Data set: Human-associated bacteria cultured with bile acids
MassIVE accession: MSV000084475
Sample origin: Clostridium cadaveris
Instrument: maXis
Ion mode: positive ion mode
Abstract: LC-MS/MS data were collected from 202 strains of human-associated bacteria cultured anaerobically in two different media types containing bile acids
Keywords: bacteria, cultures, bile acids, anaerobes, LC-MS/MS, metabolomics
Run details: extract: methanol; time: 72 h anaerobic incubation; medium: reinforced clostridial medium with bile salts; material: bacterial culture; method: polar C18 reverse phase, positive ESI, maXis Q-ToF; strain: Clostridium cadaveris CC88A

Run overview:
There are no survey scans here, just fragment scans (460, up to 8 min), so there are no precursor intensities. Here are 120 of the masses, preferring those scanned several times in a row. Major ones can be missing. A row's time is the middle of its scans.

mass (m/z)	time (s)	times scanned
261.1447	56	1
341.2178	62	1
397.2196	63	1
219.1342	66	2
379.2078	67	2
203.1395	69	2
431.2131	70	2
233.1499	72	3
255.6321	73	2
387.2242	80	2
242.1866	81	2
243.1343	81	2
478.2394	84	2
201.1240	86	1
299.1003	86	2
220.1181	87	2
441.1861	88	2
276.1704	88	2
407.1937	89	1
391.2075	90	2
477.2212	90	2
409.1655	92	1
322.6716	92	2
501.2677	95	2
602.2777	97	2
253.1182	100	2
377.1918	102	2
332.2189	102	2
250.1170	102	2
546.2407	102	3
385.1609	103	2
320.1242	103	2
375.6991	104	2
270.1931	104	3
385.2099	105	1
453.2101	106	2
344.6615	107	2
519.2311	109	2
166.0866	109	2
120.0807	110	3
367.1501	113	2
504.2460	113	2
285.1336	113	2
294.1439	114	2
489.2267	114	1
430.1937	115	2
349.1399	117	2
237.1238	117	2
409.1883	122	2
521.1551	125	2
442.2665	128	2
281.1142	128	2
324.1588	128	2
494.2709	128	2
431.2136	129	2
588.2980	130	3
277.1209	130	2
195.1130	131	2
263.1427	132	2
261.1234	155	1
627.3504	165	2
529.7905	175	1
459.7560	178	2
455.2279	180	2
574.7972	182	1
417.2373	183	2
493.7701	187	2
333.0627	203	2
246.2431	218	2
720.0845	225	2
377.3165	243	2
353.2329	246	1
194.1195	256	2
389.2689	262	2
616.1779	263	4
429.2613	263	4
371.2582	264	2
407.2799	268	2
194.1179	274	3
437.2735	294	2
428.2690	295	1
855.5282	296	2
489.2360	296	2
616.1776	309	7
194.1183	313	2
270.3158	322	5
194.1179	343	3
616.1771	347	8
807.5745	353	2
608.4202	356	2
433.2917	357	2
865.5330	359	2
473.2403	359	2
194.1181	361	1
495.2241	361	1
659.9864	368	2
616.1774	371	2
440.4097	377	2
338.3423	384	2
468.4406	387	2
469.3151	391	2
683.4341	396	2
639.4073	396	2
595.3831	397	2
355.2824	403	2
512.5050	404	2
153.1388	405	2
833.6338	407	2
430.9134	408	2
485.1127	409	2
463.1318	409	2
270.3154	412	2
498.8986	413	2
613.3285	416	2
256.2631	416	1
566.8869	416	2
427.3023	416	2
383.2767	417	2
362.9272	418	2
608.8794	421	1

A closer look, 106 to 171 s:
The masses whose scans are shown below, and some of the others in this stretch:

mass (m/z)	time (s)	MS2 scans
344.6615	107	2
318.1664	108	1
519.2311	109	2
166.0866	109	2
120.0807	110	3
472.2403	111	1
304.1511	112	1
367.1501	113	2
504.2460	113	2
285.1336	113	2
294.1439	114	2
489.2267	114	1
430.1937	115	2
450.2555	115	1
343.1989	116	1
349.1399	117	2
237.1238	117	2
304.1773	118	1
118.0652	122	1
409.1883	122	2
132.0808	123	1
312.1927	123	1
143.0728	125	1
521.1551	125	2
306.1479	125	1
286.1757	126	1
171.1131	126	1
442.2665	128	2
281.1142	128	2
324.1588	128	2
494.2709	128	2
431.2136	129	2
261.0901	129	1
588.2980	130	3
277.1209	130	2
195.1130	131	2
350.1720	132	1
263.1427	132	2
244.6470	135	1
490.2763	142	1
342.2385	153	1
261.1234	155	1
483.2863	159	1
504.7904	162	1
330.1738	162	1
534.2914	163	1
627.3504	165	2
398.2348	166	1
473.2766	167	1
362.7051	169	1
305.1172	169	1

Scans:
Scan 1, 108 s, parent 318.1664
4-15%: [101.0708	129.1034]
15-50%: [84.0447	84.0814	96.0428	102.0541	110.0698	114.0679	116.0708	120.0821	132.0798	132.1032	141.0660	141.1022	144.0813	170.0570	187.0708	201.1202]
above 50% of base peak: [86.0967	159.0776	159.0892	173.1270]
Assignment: Ion formula probably C13H24N3O6+.
Possible structures for C13H23N3O6 [M+H]+ (probability):
- 0.10 Glu-Gly-Ile, CCC(C)C(NC(=O)CNC(=O)C(N)CCC(=O)O)C(=O)O
- 0.10 Gly-Glu-Leu, CC(C)CC(NC(=O)C(CCC(=O)O)NC(=O)CN)C(=O)O
- 0.08 Gly-Glu-Ile, CCC(C)C(NC(=O)C(CCC(=O)O)NC(=O)CN)C(=O)O
- 0.07 Ala-Asp-Ile, CCC(C)C(NC(=O)C(CC(=O)O)NC(=O)C(C)N)C(=O)O
- 0.03 Glu-Gly-Leu, CC(C)CC(NC(=O)CNC(=O)C(N)CCC(=O)O)C(=O)O
- 0.62 something else
Annotated peaks:
- 84.0447: C4H6NO+
- 84.0814: C5H10N+
- 86.0967: C5H12N+
- 101.0708: C4H9N2O+
- 102.0541: C4H8NO2+
- 116.0708: C5H10NO2+
- 141.0660: C6H9N2O2+
- 141.1022: C7H13N2O+
- 144.0813: C10H10N+
- 170.0570: C6H8N3O3+
- 187.0708: C7H11N2O4+

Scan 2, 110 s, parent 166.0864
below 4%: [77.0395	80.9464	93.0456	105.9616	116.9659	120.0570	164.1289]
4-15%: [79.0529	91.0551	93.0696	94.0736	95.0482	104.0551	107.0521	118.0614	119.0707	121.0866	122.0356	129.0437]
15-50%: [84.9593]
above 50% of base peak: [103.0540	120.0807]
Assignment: [M+H]+ of C9H11NO2, probably Phenylalanine, NC(Cc1ccccc1)C(=O)O. Class: Carboxylic acids and derivatives. A better scan would help confirm this.
Possible structures for C9H11NO2 [M+H]+ (probability):
- 0.85 Phenylalanine, NC(Cc1ccccc1)C(=O)O
- 0.15 something else
Annotated peaks:
- 91.0551: C7H7+ benzyl/tropylium
- 93.0696: C7H9+ (*Cc1ccccc1)
- 103.0540: C8H7+
- 120.0807: C8H10N+ phenylalanine immonium

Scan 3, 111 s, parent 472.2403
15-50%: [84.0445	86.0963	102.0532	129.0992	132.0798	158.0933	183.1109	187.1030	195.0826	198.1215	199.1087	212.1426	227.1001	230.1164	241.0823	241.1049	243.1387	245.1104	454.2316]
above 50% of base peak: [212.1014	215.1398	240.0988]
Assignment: Low-mass fragments fit 86.0963 C5H12N+, 84.0445 C4H6NO+. Possible markers: 86.0963 (leucine or isoleucine immonium), 84.0445 (glutamate or glutamine fragment). No confident formula. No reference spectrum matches.

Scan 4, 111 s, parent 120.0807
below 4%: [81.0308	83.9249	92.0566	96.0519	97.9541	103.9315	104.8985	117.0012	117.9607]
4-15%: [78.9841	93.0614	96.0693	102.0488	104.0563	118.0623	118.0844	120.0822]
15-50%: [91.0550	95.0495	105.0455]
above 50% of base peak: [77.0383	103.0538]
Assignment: The ion is C8H10N+. A better scan would help confirm this.
Annotated peaks:
- 77.0383: C6H5+
- 91.0550: C7H7+
- 103.0538: C8H7+
- 120.0822: precursor

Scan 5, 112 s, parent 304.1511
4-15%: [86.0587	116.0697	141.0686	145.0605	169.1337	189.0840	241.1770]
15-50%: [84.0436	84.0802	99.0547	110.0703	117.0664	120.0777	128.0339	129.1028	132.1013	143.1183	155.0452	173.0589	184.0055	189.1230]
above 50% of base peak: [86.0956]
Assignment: C12H22N3O6+; most likely C12H21N3O6 as [M+H]+. No structure assigned. A better scan would help confirm this.
Possible structures for C12H21N3O6 [M+H]+ (probability):
- 0.08 Asp-Gly-Leu, CC(C)CC(NC(=O)CNC(=O)C(N)CC(=O)O)C(=O)O
- 0.03 Asp-Gly-Ile, CCC(C)C(NC(=O)CNC(=O)C(N)CC(=O)O)C(=O)O
- 0.03 Gly-Asp-Ile, CCC(C)C(NC(=O)C(CC(=O)O)NC(=O)CN)C(=O)O
- 0.86 something else
Annotated peaks:
- 84.0436: C4H6NO+
- 84.0802: C5H10N+
- 86.0956: C5H12N+
- 99.0547: C4H7N2O+
- 116.0697: C5H10NO2+
- 117.0664: C4H9N2O2+
- 120.0777: C3H10N3O2+
- 128.0339: C5H6NO3+
- 129.1028: C6H13N2O+
- 132.1013: C6H14NO2+
- 143.1183: C7H15N2O+
- 145.0605: C5H9N2O3+
- 155.0452: C6H7N2O3+
- 169.1337: C9H17N2O+
- 173.0589: C9H7N3O+•
- 189.1230: C8H17N2O3+

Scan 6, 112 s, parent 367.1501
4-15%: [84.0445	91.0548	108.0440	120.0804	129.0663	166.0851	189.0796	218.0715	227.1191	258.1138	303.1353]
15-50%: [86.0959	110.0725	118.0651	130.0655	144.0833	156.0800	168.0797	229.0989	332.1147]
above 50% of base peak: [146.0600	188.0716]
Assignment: [M+H]+ of C17H22N2O7, probably 1-beta-D-Glucopyranosyl-L-tryptophan, NC(Cc1cn(C2OC(CO)C(O)C(O)C2O)c2ccccc12)C(=O)O.
Possible structures for C17H22N2O7 [M+H]+ (probability):
- 0.76 1-beta-D-Glucopyranosyl-L-tryptophan, NC(Cc1cn(C2OC(CO)C(O)C(O)C2O)c2ccccc12)C(=O)O
- 0.04 NC(Cc1c[nH]c2ccccc12)C(=O)OC1C(O)OC(CO)C(O)C1O
- 0.20 something else
Annotated peaks:
- 84.0445: C4H6NO+
- 86.0959: C5H12N+
- 91.0548: C7H7+
- 108.0440: C6H6NO+
- 118.0651: C8H8N+
- 120.0804: C8H10N+
- 129.0663: C5H9N2O2+
- 130.0655: C9H8N+ indolylmethyl (quinolinium)
- 146.0600: C9H8NO+
- 156.0800: C11H10N+
- 188.0716: C11H10NO2+
- 303.1353: C16H19N2O4+

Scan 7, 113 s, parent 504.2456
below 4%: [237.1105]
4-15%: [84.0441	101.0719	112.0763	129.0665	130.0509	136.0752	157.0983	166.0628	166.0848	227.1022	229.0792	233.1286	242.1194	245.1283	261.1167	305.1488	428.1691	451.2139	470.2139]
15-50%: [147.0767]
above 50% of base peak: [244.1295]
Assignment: Ion formula probably C24H34N5O7+.
Annotated peaks:
- 84.0441: C4H6NO+
- 101.0719: C4H9N2O+
- 112.0763: C6H10NO+
- 129.0665: C5H9N2O2+
- 130.0509: C5H8NO3+
- 136.0752: C8H10NO+
- 147.0767: C5H11N2O3+
- 227.1022: C10H15N2O4+
- 233.1286: C13H17N2O2+
- 244.1295: C10H18N3O4+
- 245.1283: C14H17N2O2+

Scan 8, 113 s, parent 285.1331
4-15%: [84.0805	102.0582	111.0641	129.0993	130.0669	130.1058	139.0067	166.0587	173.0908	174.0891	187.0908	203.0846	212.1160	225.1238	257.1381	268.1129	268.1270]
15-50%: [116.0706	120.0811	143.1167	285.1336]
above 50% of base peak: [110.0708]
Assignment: Low-mass fragments fit 120.0811 C8H10N+, 116.0706 C5H10NO2+, 110.0708 C5H8N3+, 84.0805 C5H10N+. Possible markers: 120.0811 (phenylalanine immonium), 110.0708 (histidine immonium). No confident formula. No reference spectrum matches.

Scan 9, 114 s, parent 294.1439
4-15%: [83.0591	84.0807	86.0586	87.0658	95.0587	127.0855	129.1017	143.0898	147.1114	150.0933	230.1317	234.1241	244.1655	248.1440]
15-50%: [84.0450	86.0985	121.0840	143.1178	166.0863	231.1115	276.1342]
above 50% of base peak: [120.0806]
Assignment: C14H20N3O4+; most likely C14H19N3O4 as [M+H]+. No structure assigned. A better scan would help confirm this.
Possible structures for C14H19N3O4 [M+H]+ (probability):
- 0.18 Gln-Phe, NC(=O)CCC(N)C(=O)NC(Cc1ccccc1)C(=O)O
- 0.06 NC(=O)C(Cc1ccccc1)NC(=O)CCC(N)C(=O)O
- 0.76 something else
Annotated peaks:
- 84.0450: C4H6NO+
- 84.0807: C5H10N+
- 120.0806: C8H10N+
- 129.1017: C6H13N2O+
- 143.1178: C7H15N2O+
- 166.0863: C9H12NO2+
- 234.1241: C12H16N3O2+
- 276.1342: C14H18N3O3+

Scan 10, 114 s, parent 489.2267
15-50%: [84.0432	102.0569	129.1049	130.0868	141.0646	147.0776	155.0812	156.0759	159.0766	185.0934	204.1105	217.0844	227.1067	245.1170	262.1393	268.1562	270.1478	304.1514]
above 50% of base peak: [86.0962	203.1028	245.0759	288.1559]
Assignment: Low-mass fragments fit 159.0766 C6H11N2O3+, 130.0868 C6H12NO2+, 86.0962 C5H12N+. Possible markers: 86.0962 (leucine or isoleucine immonium). No confident formula. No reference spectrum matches.

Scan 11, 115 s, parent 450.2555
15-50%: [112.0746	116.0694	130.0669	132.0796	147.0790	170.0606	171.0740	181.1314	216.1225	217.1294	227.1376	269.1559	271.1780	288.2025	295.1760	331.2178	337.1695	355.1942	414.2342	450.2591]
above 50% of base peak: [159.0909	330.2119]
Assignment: Neutral losses: 2 H2O to 414.2342, C6H10O5 to 288.2025. No confident formula. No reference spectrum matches.

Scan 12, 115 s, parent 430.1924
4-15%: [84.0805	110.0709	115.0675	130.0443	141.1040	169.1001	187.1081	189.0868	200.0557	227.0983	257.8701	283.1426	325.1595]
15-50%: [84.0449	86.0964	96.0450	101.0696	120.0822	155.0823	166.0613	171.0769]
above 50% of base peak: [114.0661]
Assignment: Low-mass fragments fit 171.0769 C7H11N2O3+, 114.0661 C4H8N3O+, 110.0709 C5H8N3+, 96.0450 C5H6NO+, 86.0964 C5H12N+, 84.0805 C5H10N+, 84.0449 C4H6NO+. Possible markers: 86.0964 (leucine or isoleucine immonium), 84.0449 (glutamate or glutamine fragment). No confident formula. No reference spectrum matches.

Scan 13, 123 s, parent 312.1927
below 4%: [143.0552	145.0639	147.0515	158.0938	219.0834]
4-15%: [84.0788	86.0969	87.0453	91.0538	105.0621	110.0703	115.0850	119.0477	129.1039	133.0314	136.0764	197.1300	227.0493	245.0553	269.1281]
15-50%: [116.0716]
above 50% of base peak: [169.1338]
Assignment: Low-mass fragments fit 169.1338 C9H17N2O+, 136.0764 C8H10NO+, 91.0538 C7H7+, 86.0969 C5H12N+. No confident formula. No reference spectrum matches.

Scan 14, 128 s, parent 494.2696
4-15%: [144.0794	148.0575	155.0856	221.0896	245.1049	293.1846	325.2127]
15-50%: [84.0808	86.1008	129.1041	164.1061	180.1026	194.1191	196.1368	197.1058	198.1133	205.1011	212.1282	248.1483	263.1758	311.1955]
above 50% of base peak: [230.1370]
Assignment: Low-mass fragments fit 155.0856 C12H11+, 84.0808 C5H10N+. Possible markers: 84.0808 (lysine or pipecolate immonium). No confident formula. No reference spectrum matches.

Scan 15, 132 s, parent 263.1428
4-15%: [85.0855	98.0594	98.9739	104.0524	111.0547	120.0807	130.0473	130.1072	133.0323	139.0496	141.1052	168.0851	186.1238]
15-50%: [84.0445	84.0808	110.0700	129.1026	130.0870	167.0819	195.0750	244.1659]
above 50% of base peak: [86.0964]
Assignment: Ion formula probably C11H23N2O3S+. Class: Carboxylic acids and derivatives.
Possible structures for C11H22N2O3S [M+H]+ (probability):
- 0.15 H-Ile-Met-OH, CCC(C)C(N)C(=O)NC(CCSC)C(=O)O
- 0.05 methionylisoleucine, CCC(C)C(NC(=O)C(N)CCSC)C(=O)O
- 0.04 Leu-met, CSCCC(NC(=O)C(N)CC(C)C)C(=O)O
- 0.03 CCCCC(N)C(=O)NC(CCSC)C(=O)O
- 0.73 something else
Annotated peaks:
- 84.0445: C4H6NO+
- 84.0808: C5H10N+
- 86.0964: C5H12N+
- 98.0594: C5H8NO+
- 104.0524: C4H10NS+
- 111.0547: C5H7N2O+
- 120.0807: C8H10N+
- 129.1026: C6H13N2O+
- 130.0870: C6H12NO2+
- 133.0323: C5H9O2S+
- 139.0496: C6H7N2O2+
- 167.0819: C8H11N2O2+

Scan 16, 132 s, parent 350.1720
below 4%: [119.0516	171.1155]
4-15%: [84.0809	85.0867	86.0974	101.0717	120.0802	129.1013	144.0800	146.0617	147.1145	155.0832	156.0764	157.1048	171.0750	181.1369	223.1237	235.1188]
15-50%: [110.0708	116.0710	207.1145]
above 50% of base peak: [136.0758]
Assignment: C17H24N3O5+; most likely C17H23N3O5 as [M+H]+. No structure assigned.
Possible structures for C17H23N3O5 [M+H]+ (probability):
- 0.17 Tyr-Ala-Pro, CC(NC(=O)C(N)Cc1ccc(O)cc1)C(=O)N1CCCC1C(=O)O
- 0.08 Ala-Tyr-Pro, CC(N)C(=O)NC(Cc1ccc(O)cc1)C(=O)N1CCCC1C(=O)O
- 0.75 something else
Annotated peaks:
- 84.0809: C5H10N+
- 86.0974: C5H12N+
- 101.0717: C4H9N2O+
- 110.0708: C5H8N3+
- 116.0710: C5H10NO2+
- 120.0802: C8H10N+
- 136.0758: C8H10NO+
- 144.0800: C10H10N+
- 156.0764: C6H10N3O2+
- 223.1237: C15H15N2+

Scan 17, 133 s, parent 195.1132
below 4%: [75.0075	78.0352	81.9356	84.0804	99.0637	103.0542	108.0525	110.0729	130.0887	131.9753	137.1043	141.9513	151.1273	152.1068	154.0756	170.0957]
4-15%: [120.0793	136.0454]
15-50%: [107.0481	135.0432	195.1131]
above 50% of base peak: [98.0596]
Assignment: The ion is C10H15N2O2+. A better scan would help confirm this.
Annotated peaks:
- 98.0596: C5H8NO+
- 135.0432: C8H7O2+
- 195.1131: precursor

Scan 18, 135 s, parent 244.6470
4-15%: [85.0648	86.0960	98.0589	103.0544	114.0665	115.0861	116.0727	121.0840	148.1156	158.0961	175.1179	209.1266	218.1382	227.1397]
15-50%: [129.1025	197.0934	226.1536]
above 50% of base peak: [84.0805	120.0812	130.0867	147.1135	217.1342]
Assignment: No confident formula. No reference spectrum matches.

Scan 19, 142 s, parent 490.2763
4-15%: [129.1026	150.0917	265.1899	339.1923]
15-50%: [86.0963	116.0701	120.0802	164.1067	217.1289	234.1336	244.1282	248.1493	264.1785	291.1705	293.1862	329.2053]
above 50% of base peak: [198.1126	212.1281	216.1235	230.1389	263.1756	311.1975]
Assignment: C22H40N3O9+; most likely C22H39N3O9 as [M+H]+. No structure assigned. Class: Carboxylic acids and derivatives.
Annotated peaks:
- 86.0963: C5H12N+
- 116.0701: C5H10NO2+
- 120.0802: C8H10N+
- 129.1026: C6H13N2O+
- 150.0917: C9H12NO+
- 164.1067: C10H14NO+
- 198.1126: C10H16NO3+
- 212.1281: C11H18NO3+
- 216.1235: C10H18NO4+
- 230.1389: C11H20NO4+
- 234.1336: C10H20NO5+
- 248.1493: C11H22NO5+
- 263.1756: C15H23N2O2+
- 293.1862: C16H25N2O3+
- 311.1975: C16H27N2O4+
- 339.1923: C17H27N2O5+

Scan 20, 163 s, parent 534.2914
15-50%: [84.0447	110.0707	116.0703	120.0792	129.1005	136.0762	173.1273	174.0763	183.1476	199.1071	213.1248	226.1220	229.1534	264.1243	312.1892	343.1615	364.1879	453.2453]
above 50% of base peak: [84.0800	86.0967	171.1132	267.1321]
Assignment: Low-mass fragments fit 174.0763 C7H12NO4+, 171.1132 C8H15N2O2+, 136.0762 C8H10NO+, 116.0703 C5H10NO2+, 86.0967 C5H12N+, 84.0447 C4H6NO+. Possible markers: 136.0762 (tyrosine immonium), 86.0967 (leucine or isoleucine immonium), 84.0447 (glutamate or glutamine fragment). No confident formula. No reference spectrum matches.

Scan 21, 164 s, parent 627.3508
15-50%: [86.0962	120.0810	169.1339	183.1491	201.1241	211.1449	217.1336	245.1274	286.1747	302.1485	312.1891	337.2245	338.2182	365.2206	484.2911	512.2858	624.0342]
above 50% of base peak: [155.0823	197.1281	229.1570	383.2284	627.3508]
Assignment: C32H47N6O7+; most likely C32H46N6O7 as [M+H]+. No structure assigned.
Possible structures for C32H46N6O7 [M+H]+ (probability):
- 0.44 Isoleucine, L-prolyl-phenylalanyl-prolylglycyl-prolyl-, CCC(C)C(NC(=O)C1CCCN1C(=O)CNC(=O)C1CCCN1C(=O)C(Cc1ccccc1)NC(=O)C1CCCN1)C(=O)O
- 0.56 something else
Annotated peaks:
- 86.0962: C5H12N+
- 120.0810: C8H10N+
- 155.0823: C7H11N2O2+
- 169.1339: C9H17N2O+
- 183.1491: C10H19N2O+
- 197.1281: C10H17N2O2+
- 201.1241: C9H17N2O3+
- 211.1449: C11H19N2O2+
- 217.1336: C13H17N2O+
- 229.1570: C14H19N3+•
- 245.1274: C12H15N5O+•
- 286.1747: C11H22N6O3+•
- 337.2245: C17H29N4O3+
- 383.2284: C18H31N4O5+
- 484.2911: C26H38N5O4+
- 512.2858: C27H38N5O5+
- 627.3508: precursor

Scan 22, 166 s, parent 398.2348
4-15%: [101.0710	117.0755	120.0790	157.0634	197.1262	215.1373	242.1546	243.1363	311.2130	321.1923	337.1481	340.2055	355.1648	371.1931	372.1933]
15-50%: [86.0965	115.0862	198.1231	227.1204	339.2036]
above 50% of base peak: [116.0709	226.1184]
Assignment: Low-mass fragments fit 116.0709 C5H10NO2+, 115.0862 C5H11N2O+, 101.0710 C4H9N2O+, 86.0965 C5H12N+. Possible markers: 86.0965 (leucine or isoleucine immonium). No confident formula. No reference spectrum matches.

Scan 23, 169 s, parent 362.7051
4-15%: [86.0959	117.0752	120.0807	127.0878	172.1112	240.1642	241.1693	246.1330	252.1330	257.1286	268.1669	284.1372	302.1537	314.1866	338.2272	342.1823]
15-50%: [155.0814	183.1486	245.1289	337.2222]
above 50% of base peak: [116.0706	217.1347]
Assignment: Low-mass fragments fit 155.0814 C7H11N2O2+, 120.0807 C8H10N+, 116.0706 C5H10NO2+, 86.0959 C5H12N+. No confident formula. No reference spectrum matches.

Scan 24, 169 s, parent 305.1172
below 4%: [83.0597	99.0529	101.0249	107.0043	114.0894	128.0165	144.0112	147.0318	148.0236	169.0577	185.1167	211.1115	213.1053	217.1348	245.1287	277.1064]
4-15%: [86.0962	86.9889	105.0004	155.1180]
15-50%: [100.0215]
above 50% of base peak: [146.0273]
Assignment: C12H21N2O5S+; most likely C12H20N2O5S as [M+H]+. No structure assigned. Class: Carboxylic acids and derivatives.
Annotated peaks:
- 86.0962: C5H12N+
- 100.0215: C4H6NS+
- 105.0004: C3H5O2S+
- 146.0273: C5H8NO2S+
- 155.1180: C8H15N2O+

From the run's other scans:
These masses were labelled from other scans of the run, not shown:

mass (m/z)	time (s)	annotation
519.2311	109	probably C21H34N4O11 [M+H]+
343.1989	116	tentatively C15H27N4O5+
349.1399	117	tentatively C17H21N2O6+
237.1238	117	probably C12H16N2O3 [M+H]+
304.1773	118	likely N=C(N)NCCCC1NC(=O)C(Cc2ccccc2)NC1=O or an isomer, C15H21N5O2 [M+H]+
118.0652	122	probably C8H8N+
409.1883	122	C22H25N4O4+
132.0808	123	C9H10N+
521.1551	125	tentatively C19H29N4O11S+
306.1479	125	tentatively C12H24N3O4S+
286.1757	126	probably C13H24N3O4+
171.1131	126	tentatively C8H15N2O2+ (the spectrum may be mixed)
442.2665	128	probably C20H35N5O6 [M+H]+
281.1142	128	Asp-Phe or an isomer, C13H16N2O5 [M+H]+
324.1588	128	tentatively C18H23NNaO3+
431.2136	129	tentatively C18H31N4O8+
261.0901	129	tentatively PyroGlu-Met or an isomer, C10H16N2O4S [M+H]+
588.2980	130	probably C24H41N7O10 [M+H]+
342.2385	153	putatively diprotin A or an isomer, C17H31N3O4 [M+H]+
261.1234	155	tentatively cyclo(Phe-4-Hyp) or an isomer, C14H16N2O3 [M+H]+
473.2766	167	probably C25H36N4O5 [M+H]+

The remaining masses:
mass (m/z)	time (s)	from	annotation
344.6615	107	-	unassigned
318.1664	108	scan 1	tentatively C13H24N3O6+
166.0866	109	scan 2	likely Phenylalanine, C9H11NO2 [M+H]+
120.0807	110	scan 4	probably C8H10N+
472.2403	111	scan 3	unassigned
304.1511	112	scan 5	probably C12H21N3O6 [M+H]+
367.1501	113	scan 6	likely 1-beta-D-Glucopyranosyl-L-tryptophan, C17H22N2O7 [M+H]+
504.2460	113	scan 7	tentatively C24H34N5O7+
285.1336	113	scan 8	unassigned
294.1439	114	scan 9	probably C14H19N3O4 [M+H]+
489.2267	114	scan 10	unassigned
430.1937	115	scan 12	unassigned
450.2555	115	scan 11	unassigned
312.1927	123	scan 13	unassigned
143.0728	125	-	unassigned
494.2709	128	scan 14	unassigned
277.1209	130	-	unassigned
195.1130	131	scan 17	probably C10H15N2O2+
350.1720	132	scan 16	probably C17H23N3O5 [M+H]+
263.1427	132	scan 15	tentatively C11H23N2O3S+
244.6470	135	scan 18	unassigned
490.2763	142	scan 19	probably C22H39N3O9 [M+H]+
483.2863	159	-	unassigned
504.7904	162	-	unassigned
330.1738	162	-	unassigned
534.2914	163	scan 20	unassigned
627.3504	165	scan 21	probably C32H46N6O7 [M+H]+
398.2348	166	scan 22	unassigned
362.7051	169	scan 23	unassigned
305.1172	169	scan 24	probably C12H20N2O5S [M+H]+